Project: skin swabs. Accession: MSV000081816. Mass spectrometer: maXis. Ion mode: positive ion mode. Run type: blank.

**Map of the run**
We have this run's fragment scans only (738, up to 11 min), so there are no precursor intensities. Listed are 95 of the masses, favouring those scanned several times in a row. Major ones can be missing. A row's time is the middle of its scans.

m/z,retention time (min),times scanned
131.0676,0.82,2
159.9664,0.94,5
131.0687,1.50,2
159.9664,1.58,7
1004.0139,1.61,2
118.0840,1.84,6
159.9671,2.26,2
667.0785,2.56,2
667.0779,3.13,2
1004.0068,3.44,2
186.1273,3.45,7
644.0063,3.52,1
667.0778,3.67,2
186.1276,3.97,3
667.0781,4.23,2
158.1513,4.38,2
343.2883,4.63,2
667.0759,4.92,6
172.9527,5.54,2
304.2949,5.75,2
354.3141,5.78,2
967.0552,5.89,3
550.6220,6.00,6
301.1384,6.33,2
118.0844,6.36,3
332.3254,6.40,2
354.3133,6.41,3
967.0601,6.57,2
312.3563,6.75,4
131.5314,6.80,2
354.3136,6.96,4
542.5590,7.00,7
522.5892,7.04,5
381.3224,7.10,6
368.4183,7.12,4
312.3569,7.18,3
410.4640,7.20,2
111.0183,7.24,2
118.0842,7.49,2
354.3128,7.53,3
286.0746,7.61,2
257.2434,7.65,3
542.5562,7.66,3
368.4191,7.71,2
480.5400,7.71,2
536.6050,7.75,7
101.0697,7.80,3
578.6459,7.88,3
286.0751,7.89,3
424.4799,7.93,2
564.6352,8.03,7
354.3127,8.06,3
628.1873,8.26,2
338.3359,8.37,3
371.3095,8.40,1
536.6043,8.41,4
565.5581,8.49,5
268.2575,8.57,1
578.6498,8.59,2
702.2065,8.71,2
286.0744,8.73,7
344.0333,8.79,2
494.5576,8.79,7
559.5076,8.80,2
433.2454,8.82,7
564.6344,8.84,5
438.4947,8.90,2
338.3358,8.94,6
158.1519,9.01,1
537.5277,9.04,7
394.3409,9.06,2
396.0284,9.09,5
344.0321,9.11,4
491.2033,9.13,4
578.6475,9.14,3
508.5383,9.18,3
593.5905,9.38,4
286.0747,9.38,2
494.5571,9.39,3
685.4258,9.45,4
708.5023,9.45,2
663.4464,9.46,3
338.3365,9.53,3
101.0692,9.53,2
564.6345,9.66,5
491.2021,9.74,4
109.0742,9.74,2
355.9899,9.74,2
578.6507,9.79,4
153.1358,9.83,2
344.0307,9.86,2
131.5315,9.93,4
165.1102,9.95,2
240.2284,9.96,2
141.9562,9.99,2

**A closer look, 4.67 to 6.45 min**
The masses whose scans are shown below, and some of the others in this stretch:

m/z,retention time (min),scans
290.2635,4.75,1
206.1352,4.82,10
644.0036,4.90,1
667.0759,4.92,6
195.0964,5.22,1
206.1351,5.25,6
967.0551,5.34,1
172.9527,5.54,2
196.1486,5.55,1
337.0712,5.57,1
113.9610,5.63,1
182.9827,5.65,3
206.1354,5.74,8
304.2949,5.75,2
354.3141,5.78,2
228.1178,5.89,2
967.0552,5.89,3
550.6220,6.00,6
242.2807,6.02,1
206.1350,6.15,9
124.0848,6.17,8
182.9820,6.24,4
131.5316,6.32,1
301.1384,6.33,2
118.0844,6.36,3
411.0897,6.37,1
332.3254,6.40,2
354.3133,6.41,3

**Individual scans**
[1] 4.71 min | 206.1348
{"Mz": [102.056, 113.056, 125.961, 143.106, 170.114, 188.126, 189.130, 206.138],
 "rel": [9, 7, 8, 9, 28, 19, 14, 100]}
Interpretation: Mass differences fit 2 H2O to 170.114. Formula: undetermined. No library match.

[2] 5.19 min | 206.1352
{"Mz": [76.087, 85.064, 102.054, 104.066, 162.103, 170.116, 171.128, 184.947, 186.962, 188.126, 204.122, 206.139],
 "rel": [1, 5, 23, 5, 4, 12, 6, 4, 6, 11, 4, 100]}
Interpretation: Formula: undetermined. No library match.

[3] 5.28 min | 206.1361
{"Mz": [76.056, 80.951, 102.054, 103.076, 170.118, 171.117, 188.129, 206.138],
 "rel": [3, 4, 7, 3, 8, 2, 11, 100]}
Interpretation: [M+H]+ of C9H19NO4, probably Dexpanthenol, CC(C)(CO)C(O)C(=O)NCCCO. This scan alone may not settle the call.
Peaks: 102.054: C4H8NO2+ (piece *C(=O)NCCCO) | 103.076: C5H11O2+ (piece *C(O)C(C)(C)CO) | 170.118: C9H16NO2+ (loss of 2 H2O) | 188.129: C9H18NO3+ (loss of H2O) | 206.138: precursor
Chance of each structure for C9H19NO4 [M+H]+: 0.80 Dexpanthenol, CC(C)(CO)C(O)C(=O)NCCCO | 0.20 other

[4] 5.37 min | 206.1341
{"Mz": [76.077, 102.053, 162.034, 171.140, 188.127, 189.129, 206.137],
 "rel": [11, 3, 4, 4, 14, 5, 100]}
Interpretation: Formula: undetermined. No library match.

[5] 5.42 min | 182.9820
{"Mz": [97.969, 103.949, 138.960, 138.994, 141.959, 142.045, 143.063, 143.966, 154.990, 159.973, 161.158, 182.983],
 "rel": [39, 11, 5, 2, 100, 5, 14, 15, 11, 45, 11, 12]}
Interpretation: Reads as inorganic or metal-containing ion. This scan alone may not settle the call.

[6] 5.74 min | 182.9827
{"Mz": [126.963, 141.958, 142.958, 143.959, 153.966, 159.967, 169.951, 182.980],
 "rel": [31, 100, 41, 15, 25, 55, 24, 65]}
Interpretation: Reads as inorganic or metal-containing ion.

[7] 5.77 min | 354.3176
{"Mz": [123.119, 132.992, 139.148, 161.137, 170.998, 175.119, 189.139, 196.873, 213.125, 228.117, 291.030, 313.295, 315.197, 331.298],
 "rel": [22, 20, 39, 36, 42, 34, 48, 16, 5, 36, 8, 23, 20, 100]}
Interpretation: Formula: undetermined. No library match.

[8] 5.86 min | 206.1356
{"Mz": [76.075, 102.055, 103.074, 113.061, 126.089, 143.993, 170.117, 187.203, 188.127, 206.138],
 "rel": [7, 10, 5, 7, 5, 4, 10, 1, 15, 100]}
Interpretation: [M+H]+ of C9H19NO4, probably Dexpanthenol, CC(C)(CO)C(O)C(=O)NCCCO. Class: Fatty Acyls.
Peaks: 76.075: C3H10NO+ (loss of C6H10O3) | 102.055: C4H8NO2+ (piece *C(=O)NCCCO) | 103.074: C5H11O2+ (piece *C(O)C(C)(C)CO) | 113.061: C6H9O2+ | 170.117: C9H16NO2+ (loss of 2 H2O) | 188.127: C9H18NO3+ (loss of H2O) | 206.138: precursor
Chance of each structure for C9H19NO4 [M+H]+: 0.89 Dexpanthenol, CC(C)(CO)C(O)C(=O)NCCCO | 0.11 other

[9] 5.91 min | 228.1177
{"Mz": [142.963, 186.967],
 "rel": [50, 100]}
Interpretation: Tentative composition C9H19NNaO4+. This ion alone may not settle the call.

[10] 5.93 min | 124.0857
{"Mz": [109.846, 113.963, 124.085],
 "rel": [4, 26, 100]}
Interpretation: Composition C6H10N3+; not identified further. This scan alone may not settle the call.

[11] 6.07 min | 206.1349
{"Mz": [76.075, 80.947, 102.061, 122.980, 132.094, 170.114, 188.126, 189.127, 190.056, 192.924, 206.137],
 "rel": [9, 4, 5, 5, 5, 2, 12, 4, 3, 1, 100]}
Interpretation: Mass differences fit H2O to 188.126, 2 H2O to 170.114. Formula: undetermined. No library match.

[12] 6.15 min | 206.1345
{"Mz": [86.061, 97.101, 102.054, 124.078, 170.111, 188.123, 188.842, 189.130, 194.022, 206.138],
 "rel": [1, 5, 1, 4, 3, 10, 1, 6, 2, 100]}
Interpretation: Mass differences fit H2O to 188.123. Formula: undetermined. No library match.

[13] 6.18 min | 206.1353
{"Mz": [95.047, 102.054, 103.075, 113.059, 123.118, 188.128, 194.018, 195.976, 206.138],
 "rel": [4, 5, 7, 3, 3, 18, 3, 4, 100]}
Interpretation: Formula: undetermined. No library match.

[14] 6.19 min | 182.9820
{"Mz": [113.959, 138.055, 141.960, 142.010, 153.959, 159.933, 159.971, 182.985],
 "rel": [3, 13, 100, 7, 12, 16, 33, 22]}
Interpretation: Reads as inorganic or metal-containing ion.

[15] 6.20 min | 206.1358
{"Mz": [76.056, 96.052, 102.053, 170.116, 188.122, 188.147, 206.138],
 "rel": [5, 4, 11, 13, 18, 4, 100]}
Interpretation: Tentative composition C9H20NO4+. This scan alone may not settle the call.

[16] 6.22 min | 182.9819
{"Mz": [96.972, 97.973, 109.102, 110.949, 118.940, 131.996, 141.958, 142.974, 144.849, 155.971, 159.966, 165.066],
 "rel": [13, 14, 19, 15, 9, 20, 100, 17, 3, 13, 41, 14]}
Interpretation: Reads as inorganic or metal-containing ion. This scan alone may not settle the call.

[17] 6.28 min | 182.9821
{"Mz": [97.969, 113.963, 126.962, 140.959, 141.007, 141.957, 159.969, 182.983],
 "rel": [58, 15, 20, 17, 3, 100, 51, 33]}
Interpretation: Reads as inorganic or metal-containing ion.

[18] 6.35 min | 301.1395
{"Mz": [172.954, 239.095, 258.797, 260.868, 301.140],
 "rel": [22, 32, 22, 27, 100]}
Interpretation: Composition C16H22NaO4+; not identified further. This ion alone may not settle the call. Some main peaks are unassigned, so the spectrum may be mixed.

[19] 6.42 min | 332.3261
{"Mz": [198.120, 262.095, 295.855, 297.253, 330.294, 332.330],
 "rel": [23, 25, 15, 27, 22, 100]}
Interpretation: Tentative composition C21H43NNa+. This ion alone may not settle the call.

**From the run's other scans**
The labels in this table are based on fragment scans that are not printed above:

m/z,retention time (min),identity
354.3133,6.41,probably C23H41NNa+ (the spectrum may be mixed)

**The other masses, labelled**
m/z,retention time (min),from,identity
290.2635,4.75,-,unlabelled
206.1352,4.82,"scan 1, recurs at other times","unlabelled (perhaps background, or a peak's tail)"
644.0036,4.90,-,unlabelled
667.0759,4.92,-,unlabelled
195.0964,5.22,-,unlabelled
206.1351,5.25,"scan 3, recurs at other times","likely Dexpanthenol, C9H19NO4 [M+H]+ (perhaps background, or a peak's tail)"
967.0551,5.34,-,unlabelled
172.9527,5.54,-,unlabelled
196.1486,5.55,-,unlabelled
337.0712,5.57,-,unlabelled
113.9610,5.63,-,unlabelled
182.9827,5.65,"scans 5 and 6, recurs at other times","probably an inorganic or metal-containing ion (perhaps background, or a peak's tail)"
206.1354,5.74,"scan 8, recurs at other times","likely Dexpanthenol, C9H19NO4 [M+H]+ (perhaps background, or a peak's tail)"
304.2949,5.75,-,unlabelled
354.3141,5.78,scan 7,unlabelled
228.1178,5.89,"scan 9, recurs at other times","tentatively C9H19NNaO4+ (perhaps background, or a peak's tail)"
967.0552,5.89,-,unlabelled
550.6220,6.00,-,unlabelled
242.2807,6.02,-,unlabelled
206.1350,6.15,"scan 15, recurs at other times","tentatively C9H20NO4+ (perhaps background, or a peak's tail)"
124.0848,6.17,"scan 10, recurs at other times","probably C6H10N3+ (perhaps background, or a peak's tail)"
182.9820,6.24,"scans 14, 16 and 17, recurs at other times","probably an inorganic or metal-containing ion (perhaps background, or a peak's tail)"
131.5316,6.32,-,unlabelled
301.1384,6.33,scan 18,probably C16H22NaO4+ (the spectrum may be mixed)
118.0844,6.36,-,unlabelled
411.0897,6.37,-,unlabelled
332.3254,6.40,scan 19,tentatively C21H43NNa+